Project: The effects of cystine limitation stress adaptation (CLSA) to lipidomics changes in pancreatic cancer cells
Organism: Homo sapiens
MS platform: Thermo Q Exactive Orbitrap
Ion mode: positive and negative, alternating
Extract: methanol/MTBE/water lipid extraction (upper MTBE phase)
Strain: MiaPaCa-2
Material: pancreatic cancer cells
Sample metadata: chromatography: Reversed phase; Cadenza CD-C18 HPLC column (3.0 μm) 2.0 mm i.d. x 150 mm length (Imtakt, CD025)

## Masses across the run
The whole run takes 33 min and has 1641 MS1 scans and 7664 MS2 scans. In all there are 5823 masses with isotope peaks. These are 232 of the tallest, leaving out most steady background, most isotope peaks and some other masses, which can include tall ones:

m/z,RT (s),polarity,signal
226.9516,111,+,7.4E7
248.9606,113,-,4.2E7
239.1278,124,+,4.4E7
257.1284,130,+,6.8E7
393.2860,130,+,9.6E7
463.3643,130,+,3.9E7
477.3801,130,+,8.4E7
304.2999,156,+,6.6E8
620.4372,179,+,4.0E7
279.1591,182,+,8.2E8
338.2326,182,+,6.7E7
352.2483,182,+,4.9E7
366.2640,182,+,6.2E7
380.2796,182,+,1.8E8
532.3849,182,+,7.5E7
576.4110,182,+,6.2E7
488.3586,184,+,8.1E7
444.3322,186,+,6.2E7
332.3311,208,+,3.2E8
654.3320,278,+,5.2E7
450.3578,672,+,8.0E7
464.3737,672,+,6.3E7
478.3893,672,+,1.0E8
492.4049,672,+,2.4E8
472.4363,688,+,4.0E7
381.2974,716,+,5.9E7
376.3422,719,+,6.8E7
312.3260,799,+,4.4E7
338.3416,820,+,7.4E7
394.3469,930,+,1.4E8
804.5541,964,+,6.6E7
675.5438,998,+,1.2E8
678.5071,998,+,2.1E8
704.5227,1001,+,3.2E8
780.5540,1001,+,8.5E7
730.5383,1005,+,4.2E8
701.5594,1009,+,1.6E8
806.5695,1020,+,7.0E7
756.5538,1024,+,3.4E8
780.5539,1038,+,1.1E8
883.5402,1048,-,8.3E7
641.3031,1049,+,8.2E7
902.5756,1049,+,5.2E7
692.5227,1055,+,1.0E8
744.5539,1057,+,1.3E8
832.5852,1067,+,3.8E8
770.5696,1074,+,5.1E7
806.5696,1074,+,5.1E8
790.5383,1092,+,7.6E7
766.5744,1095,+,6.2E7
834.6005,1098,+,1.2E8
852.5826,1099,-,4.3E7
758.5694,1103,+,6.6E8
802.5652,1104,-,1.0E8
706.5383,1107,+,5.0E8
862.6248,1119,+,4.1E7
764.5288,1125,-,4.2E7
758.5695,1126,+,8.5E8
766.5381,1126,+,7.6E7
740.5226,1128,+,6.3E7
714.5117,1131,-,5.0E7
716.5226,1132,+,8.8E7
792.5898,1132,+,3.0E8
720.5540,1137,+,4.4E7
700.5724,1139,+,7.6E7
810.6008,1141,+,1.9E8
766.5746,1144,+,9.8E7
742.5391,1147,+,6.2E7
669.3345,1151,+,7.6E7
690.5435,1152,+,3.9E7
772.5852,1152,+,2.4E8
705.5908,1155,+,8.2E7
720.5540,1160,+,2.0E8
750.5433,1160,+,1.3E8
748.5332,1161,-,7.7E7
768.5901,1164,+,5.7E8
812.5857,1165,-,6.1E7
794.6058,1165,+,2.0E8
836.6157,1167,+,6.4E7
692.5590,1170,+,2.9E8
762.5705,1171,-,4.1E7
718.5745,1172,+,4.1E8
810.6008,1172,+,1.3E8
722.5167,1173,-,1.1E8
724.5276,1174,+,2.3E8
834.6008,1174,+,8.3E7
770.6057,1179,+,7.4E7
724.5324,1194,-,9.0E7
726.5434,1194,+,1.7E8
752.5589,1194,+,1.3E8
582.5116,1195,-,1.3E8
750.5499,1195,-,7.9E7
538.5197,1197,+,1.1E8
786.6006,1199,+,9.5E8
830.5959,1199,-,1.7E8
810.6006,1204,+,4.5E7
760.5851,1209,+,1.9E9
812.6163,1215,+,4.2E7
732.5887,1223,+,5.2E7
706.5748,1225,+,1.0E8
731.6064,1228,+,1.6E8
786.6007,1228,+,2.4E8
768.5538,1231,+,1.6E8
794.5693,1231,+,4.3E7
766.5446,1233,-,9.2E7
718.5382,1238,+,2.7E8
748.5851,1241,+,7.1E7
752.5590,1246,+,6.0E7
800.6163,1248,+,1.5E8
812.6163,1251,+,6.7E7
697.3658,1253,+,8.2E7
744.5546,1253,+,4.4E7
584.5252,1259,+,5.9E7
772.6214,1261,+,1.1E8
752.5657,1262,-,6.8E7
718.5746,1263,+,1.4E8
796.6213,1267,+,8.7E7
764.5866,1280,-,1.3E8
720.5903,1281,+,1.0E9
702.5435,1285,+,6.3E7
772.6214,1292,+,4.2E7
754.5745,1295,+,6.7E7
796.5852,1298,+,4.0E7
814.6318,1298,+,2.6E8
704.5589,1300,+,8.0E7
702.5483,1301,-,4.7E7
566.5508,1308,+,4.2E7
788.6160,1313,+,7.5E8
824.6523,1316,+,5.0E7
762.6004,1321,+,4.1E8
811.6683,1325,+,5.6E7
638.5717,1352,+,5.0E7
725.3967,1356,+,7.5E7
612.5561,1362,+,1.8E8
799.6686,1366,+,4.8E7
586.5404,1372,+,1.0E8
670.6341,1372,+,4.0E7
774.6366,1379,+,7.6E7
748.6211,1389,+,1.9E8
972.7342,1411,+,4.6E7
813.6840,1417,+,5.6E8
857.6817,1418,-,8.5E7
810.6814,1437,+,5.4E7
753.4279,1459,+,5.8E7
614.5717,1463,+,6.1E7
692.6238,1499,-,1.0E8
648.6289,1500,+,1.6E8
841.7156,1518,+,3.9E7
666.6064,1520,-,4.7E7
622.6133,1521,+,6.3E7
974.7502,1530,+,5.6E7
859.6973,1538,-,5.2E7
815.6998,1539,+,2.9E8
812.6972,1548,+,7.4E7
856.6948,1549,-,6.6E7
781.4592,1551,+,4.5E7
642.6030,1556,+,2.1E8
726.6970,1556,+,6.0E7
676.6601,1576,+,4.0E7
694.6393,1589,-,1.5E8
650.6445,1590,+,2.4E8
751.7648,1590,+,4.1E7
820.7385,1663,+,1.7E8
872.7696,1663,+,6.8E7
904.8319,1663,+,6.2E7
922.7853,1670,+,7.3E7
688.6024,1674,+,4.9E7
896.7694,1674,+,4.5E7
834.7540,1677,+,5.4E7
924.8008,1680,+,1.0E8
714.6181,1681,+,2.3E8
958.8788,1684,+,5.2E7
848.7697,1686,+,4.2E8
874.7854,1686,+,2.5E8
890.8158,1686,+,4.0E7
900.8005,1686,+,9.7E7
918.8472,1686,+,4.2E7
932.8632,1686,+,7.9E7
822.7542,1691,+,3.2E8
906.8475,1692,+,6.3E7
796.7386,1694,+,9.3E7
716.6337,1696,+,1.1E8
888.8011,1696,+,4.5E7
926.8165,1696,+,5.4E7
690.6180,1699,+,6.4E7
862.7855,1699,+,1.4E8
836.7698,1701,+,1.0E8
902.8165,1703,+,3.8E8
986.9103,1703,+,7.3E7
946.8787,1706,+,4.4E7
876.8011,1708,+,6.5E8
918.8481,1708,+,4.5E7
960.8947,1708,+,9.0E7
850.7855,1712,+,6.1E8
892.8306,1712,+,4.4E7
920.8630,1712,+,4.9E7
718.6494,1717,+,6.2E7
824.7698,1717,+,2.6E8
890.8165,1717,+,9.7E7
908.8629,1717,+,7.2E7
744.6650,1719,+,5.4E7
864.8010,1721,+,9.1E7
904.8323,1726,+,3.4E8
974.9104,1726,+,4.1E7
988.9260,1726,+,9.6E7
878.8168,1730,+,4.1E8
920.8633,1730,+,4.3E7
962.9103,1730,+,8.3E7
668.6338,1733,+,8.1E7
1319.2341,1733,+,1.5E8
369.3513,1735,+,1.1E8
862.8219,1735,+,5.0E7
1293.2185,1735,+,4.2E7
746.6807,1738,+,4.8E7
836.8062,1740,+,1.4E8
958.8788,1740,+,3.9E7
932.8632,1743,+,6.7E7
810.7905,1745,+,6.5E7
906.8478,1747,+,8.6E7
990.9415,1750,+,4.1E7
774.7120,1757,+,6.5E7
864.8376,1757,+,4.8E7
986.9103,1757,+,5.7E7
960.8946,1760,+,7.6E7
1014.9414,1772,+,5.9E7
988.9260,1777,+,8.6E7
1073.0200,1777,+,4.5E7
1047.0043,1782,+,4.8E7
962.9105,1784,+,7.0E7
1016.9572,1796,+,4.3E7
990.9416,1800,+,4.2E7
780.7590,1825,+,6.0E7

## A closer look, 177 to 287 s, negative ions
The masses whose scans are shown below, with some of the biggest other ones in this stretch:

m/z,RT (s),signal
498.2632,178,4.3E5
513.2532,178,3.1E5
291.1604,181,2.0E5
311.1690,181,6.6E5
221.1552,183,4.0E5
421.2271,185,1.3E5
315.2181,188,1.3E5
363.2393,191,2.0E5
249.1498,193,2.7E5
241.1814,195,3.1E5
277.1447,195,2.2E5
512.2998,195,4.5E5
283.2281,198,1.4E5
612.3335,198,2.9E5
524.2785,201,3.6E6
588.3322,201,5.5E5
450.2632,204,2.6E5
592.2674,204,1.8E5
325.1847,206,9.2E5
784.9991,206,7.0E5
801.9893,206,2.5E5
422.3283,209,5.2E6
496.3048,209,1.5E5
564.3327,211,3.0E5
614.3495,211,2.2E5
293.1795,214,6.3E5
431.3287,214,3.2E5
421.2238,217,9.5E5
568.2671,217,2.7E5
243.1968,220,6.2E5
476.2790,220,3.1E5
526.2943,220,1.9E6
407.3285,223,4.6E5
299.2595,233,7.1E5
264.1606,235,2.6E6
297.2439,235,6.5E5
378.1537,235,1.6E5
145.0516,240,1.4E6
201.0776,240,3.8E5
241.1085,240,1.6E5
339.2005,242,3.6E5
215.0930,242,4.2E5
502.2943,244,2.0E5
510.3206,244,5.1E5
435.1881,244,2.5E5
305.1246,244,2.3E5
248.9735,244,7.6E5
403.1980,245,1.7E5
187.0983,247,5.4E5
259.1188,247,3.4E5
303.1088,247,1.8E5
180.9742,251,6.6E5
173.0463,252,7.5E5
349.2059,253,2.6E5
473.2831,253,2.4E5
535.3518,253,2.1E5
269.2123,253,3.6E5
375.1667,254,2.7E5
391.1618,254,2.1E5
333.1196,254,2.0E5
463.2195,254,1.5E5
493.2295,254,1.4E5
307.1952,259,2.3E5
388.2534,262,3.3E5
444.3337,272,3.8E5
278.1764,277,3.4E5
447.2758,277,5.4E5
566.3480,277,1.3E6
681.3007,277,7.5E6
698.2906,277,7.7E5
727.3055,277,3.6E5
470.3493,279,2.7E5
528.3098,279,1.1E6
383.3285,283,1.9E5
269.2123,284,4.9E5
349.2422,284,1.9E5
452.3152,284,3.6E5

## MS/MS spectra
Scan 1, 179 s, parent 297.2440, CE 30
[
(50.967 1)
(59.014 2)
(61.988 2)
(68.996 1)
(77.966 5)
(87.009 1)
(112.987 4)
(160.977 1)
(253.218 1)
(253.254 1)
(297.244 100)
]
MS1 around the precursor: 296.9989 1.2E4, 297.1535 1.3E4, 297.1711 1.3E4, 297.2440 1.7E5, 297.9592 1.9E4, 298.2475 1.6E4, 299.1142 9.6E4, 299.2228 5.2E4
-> Ion formula probably C18H33O3-.

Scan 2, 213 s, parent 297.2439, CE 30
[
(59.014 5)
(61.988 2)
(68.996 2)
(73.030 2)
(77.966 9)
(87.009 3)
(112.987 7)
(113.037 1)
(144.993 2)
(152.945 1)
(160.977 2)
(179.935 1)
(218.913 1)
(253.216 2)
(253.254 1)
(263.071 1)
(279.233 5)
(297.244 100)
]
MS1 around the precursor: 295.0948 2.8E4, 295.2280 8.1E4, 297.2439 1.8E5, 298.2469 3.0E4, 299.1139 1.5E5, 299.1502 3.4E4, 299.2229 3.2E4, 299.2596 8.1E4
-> Ion formula probably C18H33O3-.

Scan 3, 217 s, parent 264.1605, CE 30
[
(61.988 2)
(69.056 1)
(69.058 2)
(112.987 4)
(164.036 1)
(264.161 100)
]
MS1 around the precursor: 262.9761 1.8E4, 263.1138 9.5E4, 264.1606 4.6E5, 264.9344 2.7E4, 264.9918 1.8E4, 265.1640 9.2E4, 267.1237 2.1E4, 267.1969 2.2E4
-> Ion formula probably C15H22NO3-.

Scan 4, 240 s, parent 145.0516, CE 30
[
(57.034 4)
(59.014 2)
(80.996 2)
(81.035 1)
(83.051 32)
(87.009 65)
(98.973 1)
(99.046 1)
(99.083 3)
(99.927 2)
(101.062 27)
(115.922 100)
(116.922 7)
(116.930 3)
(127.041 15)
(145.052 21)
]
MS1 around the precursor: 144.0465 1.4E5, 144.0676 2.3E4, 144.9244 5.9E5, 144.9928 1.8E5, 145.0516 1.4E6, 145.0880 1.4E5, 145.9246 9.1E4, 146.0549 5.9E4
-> Ion formula probably C6H9O4-.
Peak formulas, by exact mass:
- m/z 57.034 C3H5O- loss of C3H4O3
- m/z 83.051 C5H7O- loss of CH2O3
- m/z 87.009 C3H3O3- loss of C3H6O
- m/z 101.062 C5H9O2- loss of CO2
- m/z 127.041 C6H7O3- loss of H2O
- m/z 145.052 C6H9O4- precursor

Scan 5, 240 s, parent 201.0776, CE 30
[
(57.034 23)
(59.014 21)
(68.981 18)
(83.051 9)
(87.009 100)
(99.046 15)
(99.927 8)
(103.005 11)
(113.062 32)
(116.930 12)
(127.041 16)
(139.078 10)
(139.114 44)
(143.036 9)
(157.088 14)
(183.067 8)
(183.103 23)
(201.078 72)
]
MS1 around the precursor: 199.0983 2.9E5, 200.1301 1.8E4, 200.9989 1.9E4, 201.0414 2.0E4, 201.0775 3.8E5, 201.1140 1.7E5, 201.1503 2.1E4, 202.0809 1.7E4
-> Ion formula probably C9H13O5-.
Peak formulas, by exact mass:
- m/z 57.034 C3H5O-
- m/z 59.014 C2H3O2-
- m/z 83.051 C5H7O-
- m/z 87.009 C3H3O3-
- m/z 103.005 C3H3O4- loss of C6H10O
- m/z 127.041 C6H7O3- loss of C3H6O2
- m/z 143.036 C6H7O4- loss of C3H6O
- m/z 157.088 C8H13O3- loss of CO2
- m/z 183.067 C9H11O4- loss of H2O
- m/z 201.078 C9H13O5- precursor

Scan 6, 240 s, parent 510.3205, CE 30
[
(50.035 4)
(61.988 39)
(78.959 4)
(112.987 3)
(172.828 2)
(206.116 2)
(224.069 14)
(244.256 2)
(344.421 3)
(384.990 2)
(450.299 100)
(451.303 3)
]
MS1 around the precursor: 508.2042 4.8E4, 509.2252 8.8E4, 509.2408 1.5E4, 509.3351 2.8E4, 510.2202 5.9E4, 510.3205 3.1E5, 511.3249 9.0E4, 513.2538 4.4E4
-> Composition C24H49NO8P-; not identified further. Class: Glycerophospholipids.
Peak formulas, by exact mass:
- m/z 78.959 O3P-
- m/z 224.069 C7H15NO5P-
- m/z 450.299 C22H45NO6P- loss of C2H4O2

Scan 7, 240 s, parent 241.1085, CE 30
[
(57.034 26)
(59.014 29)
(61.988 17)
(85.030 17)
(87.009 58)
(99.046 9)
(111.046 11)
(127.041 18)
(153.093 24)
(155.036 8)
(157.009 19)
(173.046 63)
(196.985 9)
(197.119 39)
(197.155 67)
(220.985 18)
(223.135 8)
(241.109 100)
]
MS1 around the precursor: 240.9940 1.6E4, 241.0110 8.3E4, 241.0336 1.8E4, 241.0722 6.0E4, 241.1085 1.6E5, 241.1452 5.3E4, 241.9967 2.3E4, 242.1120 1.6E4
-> Ion formula probably C12H17O5-. This ion alone may not settle the call. The spectrum may be mixed.
Peak formulas, by exact mass:
- m/z 57.034 C3H5O-
- m/z 59.014 C2H3O2-
- m/z 85.030 C4H5O2-
- m/z 87.009 C3H3O3-
- m/z 99.046 C5H7O2-
- m/z 127.041 C6H7O3-
- m/z 153.093 C9H13O2- loss of C3H4O3
- m/z 173.046 C7H9O5- loss of C5H8
- m/z 197.119 C11H17O3- loss of CO2
- m/z 241.109 C12H17O5- precursor

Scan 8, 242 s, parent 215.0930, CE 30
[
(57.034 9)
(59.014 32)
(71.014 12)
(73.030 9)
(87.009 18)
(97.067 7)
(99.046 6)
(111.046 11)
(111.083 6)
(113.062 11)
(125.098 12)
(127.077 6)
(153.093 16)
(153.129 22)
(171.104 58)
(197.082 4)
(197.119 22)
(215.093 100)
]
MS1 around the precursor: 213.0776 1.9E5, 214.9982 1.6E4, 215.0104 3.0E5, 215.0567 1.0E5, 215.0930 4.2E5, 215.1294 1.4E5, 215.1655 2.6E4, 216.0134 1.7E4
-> Ion formula probably C10H15O5-. The spectrum may be mixed.
Peak formulas, by exact mass:
- m/z 57.034 C3H5O-
- m/z 59.014 C2H3O2-
- m/z 71.014 C3H3O2-
- m/z 73.030 C3H5O2-
- m/z 87.009 C3H3O3-
- m/z 97.067 C6H9O-
- m/z 99.046 C5H7O2-
- m/z 111.046 C6H7O2-
- m/z 111.083 C7H11O-
- m/z 113.062 C6H9O2-
- m/z 125.098 C8H13O- loss of C2H2O4
- m/z 127.077 C7H11O2- loss of C3H4O3
- m/z 153.093 C9H13O2- loss of CH2O3
- m/z 171.104 C9H15O3- loss of CO2
- m/z 197.082 C10H13O4- loss of H2O
- m/z 215.093 C10H15O5- precursor

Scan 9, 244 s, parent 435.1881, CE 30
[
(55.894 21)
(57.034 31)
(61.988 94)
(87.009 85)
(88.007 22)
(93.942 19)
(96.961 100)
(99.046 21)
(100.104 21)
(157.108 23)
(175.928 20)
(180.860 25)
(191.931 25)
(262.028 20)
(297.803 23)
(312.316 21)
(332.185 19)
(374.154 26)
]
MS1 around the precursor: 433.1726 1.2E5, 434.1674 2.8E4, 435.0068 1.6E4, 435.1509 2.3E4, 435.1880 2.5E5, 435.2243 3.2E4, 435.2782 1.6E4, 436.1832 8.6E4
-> Small ions: 87.009 C3H3O3-, 57.034 C3H5O-.

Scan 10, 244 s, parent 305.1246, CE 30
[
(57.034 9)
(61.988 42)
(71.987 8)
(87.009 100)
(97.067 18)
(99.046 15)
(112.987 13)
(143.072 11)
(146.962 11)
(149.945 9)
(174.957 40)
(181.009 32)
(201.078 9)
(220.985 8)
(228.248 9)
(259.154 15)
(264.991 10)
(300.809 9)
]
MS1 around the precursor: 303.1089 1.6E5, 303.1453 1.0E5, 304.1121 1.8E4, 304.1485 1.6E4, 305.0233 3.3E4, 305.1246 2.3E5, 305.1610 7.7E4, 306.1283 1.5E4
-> Losses from the precursor: C6H10O5 to 143.072. Small ions: 143.072 C7H11O3-, 87.009 C3H3O3-, 57.034 C3H5O-.

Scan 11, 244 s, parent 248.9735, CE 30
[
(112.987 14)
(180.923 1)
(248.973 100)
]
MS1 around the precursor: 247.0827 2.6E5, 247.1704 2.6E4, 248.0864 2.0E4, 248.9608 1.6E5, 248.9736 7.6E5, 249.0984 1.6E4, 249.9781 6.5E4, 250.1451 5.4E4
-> Reads as inorganic or metal-containing ion.

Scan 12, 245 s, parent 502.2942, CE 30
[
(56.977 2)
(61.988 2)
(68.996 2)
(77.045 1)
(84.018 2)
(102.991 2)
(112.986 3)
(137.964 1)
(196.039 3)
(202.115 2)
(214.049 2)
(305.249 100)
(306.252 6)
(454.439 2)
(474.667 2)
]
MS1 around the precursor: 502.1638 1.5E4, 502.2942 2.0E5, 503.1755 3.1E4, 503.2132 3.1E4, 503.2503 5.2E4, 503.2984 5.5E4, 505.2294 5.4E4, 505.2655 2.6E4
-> Level 3: LPE 20:3 | C25H46NO7P | [M-H]-.
Peak formulas, by exact mass:
- m/z 305.249 C20H33O2-

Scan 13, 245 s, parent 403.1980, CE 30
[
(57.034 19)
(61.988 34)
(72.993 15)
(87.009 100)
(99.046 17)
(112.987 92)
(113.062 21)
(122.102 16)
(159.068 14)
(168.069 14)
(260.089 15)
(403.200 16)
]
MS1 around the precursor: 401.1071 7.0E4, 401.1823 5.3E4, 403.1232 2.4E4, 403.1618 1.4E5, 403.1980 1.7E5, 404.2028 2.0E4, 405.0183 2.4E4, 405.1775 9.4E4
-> Small ions: 159.068 C8H7N4-, 87.009 C3H3O3-, 72.993 C2HO3-, 57.034 C3H5O-.

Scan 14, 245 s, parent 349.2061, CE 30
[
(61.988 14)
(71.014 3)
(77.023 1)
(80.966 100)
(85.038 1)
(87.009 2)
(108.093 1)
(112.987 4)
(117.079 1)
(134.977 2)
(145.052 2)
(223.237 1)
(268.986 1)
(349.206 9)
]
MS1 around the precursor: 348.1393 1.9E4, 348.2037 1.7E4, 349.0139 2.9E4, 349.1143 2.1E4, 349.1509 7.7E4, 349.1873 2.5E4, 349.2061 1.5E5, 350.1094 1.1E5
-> Ion formula probably C17H33O5S-.
Peak formulas, by exact mass:
- m/z 80.966 HO3S-
- m/z 349.206 C17H33O5S- precursor

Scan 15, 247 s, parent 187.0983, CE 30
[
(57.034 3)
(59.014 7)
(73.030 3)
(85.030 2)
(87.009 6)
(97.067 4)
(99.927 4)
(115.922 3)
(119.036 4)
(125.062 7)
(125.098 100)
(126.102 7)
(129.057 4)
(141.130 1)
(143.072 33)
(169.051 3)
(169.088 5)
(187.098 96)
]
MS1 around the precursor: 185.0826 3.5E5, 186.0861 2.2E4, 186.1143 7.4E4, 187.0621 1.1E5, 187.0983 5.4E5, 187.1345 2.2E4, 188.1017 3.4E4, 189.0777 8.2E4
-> Ion formula probably C9H15O4-. This spectrum alone may not be enough to confirm it.
Peak formulas, by exact mass:
- m/z 59.014 C2H3O2-
- m/z 87.009 C3H3O3-
- m/z 125.062 C7H9O2- loss of C2H6O2
- m/z 125.098 C8H13O- loss of CH2O3
- m/z 143.072 C7H11O3- loss of C2H4O
- m/z 169.088 C9H13O3- loss of H2O
- m/z 187.098 C9H15O4- precursor

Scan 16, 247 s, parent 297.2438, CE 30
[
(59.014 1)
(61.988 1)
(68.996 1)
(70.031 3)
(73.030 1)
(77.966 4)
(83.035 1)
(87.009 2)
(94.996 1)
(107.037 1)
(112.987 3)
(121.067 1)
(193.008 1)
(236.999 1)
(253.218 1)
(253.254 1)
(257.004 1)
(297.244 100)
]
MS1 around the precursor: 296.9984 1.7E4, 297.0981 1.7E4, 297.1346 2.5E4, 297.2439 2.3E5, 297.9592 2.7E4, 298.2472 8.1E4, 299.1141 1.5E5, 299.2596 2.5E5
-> Ion formula probably C18H33O3-.

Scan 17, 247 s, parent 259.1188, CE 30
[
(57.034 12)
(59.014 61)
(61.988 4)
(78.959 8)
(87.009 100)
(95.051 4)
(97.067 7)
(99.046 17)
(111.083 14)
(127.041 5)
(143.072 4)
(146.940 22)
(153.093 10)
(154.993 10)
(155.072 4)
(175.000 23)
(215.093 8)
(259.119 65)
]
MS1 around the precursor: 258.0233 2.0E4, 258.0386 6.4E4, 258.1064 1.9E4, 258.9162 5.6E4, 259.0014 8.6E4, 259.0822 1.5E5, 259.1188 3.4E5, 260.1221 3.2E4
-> Ion formula probably C12H19O6-.
Peak formulas, by exact mass:
- m/z 57.034 C3H5O-
- m/z 59.014 C2H3O2-
- m/z 87.009 C3H3O3-
- m/z 95.051 C6H7O-
- m/z 97.067 C6H9O-
- m/z 127.041 C6H7O3-
- m/z 153.093 C9H13O2-
- m/z 155.072 C8H11O3-
- m/z 215.093 C10H15O5- loss of C2H4O
- m/z 259.119 C12H19O6- precursor

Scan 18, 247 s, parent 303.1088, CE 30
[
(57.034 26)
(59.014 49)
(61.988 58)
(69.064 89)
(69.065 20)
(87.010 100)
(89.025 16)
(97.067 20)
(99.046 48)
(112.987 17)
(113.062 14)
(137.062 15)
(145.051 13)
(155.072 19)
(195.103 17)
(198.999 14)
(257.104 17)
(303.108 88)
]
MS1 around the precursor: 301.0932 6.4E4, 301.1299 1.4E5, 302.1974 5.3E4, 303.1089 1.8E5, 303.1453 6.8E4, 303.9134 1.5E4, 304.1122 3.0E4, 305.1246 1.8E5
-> Ion formula probably C13H19O8-.
Peak formulas, by exact mass:
- m/z 57.034 C3H5O-
- m/z 59.014 C2H3O2-
- m/z 87.010 C3H3O3-
- m/z 89.025 C3H5O3-
- m/z 97.067 C6H9O-
- m/z 99.046 C5H7O2-
- m/z 113.062 C6H9O2-
- m/z 137.062 C8H9O2-
- m/z 145.051 C6H9O4-
- m/z 155.072 C8H11O3-
- m/z 195.103 C11H15O3-
- m/z 257.104 C12H17O6- loss of CH2O2
- m/z 303.108 C13H19O8- precursor

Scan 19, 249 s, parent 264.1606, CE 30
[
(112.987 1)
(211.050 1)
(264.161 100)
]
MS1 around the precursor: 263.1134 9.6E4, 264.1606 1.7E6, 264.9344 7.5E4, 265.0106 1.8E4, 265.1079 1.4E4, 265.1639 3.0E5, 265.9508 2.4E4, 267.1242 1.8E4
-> Ion formula probably C15H22NO3-. A better scan would help confirm this.

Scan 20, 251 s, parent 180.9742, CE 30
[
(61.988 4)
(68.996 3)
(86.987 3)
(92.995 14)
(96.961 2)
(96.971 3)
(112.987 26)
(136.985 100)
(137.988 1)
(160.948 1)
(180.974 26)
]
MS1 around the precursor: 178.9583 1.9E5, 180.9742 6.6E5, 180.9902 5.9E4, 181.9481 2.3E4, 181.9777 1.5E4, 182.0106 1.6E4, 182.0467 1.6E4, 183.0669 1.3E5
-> Reads as inorganic or metal-containing ion.

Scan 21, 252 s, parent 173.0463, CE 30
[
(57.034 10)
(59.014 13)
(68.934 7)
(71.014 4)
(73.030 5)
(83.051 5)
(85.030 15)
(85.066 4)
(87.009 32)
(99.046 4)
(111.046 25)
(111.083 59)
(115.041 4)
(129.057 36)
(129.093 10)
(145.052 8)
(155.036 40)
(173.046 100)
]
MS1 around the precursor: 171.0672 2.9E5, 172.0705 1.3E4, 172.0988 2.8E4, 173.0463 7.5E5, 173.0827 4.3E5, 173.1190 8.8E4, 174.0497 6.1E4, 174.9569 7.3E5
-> Composition C7H9O5-; not identified further.
Peak formulas, by exact mass:
- m/z 57.034 C3H5O-
- m/z 59.014 C2H3O2-
- m/z 71.014 C3H3O2-
- m/z 73.030 C3H5O2-
- m/z 83.051 C5H7O- loss of C2H2O4
- m/z 85.030 C4H5O2- loss of C3H4O3
- m/z 85.066 C5H9O- loss of C2O4
- m/z 87.009 C3H3O3- loss of C4H6O2
- m/z 99.046 C5H7O2- loss of C2H2O3
- m/z 111.046 C6H7O2- loss of CH2O3
- m/z 115.041 C5H7O3- loss of C2H2O2
- m/z 129.057 C6H9O3- loss of CO2
- m/z 145.052 C6H9O4- loss of CO
- m/z 155.036 C7H7O4- loss of H2O
- m/z 173.046 C7H9O5- precursor

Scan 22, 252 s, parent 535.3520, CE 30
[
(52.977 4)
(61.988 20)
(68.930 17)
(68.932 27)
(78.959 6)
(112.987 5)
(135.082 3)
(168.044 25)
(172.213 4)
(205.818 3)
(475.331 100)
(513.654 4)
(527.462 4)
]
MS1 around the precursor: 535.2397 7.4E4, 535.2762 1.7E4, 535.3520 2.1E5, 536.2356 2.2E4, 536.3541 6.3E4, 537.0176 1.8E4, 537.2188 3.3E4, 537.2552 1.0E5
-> Losses from the precursor: C2H4O2 to 475.331. Candidate ion formulas, none certain: C26H52N2O7P-, score 0.60. Assuming C26H52N2O7P-: fragments: 475.331 C24H48N2O5P-, 168.044 C4H11NO4P-, 78.959 O3P-.

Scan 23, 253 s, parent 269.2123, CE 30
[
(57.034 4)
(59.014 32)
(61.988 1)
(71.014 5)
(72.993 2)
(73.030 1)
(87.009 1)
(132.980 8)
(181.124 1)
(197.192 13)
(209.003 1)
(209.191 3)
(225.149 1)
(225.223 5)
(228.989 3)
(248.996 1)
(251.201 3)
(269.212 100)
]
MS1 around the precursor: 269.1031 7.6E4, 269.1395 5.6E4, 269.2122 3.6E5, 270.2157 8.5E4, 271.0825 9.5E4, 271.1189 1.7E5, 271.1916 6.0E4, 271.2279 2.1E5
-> Composition C16H29O3-; not identified further.
Peak formulas, by exact mass:
- m/z 57.034 C3H5O-
- m/z 59.014 C2H3O2-
- m/z 71.014 C3H3O2-
- m/z 72.993 C2HO3-
- m/z 73.030 C3H5O2-
- m/z 197.192 C13H25O- loss of C3H4O2
- m/z 209.191 C14H25O- loss of C2H4O2
- m/z 225.149 C13H21O3- loss of C3H8
- m/z 225.223 C15H29O- loss of CO2
- m/z 251.201 C16H27O2- loss of H2O
- m/z 269.212 C16H29O3- precursor

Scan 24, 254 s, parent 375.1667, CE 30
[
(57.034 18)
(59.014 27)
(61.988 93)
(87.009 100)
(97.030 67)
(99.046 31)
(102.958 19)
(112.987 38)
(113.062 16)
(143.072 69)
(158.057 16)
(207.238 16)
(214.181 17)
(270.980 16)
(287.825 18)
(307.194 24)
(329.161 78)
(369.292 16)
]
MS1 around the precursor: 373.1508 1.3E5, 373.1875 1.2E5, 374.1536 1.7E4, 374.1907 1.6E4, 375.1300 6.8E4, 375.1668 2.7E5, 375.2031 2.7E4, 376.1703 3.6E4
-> Losses from the precursor: CH2O2 to 329.161. Small ions: 87.009 C3H3O3-, 59.014 C2H3O2-, 57.034 C3H5O-.

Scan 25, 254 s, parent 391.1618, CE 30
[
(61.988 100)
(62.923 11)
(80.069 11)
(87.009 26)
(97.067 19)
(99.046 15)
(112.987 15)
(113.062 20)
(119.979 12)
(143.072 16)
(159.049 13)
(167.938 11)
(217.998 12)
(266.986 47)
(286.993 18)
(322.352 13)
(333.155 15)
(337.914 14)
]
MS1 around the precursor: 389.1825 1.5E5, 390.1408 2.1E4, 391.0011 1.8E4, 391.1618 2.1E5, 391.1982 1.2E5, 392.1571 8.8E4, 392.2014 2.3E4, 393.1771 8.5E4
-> Small ions: 143.072 C7H11O3-, 87.009 C3H3O3-.

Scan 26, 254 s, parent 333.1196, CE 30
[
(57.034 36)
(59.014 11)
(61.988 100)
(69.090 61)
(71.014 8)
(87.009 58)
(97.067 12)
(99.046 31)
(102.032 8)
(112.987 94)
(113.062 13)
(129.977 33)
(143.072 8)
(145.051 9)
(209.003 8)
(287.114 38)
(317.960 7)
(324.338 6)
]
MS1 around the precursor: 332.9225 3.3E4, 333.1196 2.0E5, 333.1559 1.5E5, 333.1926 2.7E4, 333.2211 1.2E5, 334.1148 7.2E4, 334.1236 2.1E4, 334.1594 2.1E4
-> Ion formula probably C14H21O9-. This ion alone may not settle the call. The spectrum may be mixed.

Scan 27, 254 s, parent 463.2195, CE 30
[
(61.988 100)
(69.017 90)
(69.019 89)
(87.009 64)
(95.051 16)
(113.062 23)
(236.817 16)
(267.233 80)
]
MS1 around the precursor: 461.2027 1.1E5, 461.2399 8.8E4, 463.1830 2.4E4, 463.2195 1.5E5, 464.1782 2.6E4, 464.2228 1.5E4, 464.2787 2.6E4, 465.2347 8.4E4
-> Small ions: 95.051 C6H7O-, 87.009 C3H3O3-.

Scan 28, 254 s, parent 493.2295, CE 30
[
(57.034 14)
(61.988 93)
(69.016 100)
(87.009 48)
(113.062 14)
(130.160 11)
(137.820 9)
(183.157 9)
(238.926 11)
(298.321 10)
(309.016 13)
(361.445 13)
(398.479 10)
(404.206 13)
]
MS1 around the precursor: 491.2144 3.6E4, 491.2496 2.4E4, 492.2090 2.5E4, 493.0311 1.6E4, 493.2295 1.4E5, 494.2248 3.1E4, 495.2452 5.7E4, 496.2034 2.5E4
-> Small ions: 130.160 C8H20N-, 87.009 C3H3O3-, 57.034 C3H5O-.

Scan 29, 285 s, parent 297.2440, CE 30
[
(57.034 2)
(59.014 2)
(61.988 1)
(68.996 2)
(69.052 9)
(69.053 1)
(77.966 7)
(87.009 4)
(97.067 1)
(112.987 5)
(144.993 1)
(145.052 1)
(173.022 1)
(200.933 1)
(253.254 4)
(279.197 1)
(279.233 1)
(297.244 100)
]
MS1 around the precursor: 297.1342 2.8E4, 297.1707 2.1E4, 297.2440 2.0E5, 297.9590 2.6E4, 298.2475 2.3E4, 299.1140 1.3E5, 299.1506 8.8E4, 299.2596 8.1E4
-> Ion formula probably C18H33O3-.

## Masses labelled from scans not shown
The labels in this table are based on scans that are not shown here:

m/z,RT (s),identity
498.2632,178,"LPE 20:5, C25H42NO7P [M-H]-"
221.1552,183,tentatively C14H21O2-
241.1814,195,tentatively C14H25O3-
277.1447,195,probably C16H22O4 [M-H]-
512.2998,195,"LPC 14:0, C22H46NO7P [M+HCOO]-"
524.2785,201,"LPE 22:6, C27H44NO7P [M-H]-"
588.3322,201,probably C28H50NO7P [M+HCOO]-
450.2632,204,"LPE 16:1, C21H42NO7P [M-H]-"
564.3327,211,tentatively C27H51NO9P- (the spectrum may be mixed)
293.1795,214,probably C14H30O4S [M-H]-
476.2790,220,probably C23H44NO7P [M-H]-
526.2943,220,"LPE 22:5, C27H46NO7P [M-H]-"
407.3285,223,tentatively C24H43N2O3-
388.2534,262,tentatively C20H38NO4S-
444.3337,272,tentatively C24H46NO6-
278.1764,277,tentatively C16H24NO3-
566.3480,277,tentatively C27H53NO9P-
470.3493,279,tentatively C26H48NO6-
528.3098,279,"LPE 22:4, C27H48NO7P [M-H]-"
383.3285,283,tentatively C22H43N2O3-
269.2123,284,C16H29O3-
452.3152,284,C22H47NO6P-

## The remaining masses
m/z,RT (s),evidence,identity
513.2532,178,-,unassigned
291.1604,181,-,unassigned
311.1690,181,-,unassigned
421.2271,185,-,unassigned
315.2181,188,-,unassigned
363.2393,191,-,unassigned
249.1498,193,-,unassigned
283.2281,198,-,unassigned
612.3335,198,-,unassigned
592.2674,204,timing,probably [M-H+HCOONa]- of the molecule that gives 524.2785 (LPE 22:6)
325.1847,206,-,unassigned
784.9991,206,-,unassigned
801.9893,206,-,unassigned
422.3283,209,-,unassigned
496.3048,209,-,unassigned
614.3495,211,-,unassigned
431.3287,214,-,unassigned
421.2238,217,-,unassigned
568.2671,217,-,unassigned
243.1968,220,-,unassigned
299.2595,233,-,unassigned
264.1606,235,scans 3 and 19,tentatively C15H22NO3-
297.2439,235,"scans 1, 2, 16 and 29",tentatively C18H33O3-
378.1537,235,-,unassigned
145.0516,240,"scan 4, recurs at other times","tentatively C6H9O4- (perhaps background, or a peak's tail)"
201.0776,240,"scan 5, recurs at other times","tentatively C9H13O5- (perhaps background, or a peak's tail)"
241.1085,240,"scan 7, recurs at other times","tentatively C12H17O5- (the spectrum may be mixed) (perhaps background, or a peak's tail)"
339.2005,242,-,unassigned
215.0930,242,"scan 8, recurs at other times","tentatively C10H15O5- (the spectrum may be mixed) (perhaps background, or a peak's tail)"
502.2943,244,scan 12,"LPE 20:3, C25H46NO7P [M-H]-"
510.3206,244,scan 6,C24H49NO8P-
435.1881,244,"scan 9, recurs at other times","unassigned (perhaps background, or a peak's tail)"
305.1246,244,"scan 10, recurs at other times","unassigned (perhaps background, or a peak's tail)"
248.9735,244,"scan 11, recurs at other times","probably an inorganic or metal-containing ion (perhaps background, or a peak's tail)"
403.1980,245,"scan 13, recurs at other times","unassigned (perhaps background, or a peak's tail)"
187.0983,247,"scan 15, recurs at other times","tentatively C9H15O4- (perhaps background, or a peak's tail)"
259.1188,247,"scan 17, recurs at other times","tentatively C12H19O6- (perhaps background, or a peak's tail)"
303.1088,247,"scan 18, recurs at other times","tentatively C13H19O8- (perhaps background, or a peak's tail)"
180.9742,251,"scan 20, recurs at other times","probably an inorganic or metal-containing ion (perhaps background, or a peak's tail)"
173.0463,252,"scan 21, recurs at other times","C7H9O5- (perhaps background, or a peak's tail)"
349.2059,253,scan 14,tentatively C17H33O5S-
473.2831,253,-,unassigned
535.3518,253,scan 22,unassigned
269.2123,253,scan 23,C16H29O3-
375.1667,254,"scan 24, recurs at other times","unassigned (perhaps background, or a peak's tail)"
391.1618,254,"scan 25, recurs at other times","unassigned (perhaps background, or a peak's tail)"
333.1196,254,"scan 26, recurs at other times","tentatively C14H21O9- (the spectrum may be mixed) (perhaps background, or a peak's tail)"
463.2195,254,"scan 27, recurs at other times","unassigned (perhaps background, or a peak's tail)"
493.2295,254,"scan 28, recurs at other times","unassigned (perhaps background, or a peak's tail)"
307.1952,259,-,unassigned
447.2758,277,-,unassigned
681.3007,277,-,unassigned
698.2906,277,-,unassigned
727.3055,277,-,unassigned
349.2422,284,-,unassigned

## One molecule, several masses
- At 201 s, 2 masses probably come from one molecule, LPE 22:6 (C27H44NO7P): 524.2785 [M-H]- and 592.2674 [M-H+HCOONa]-.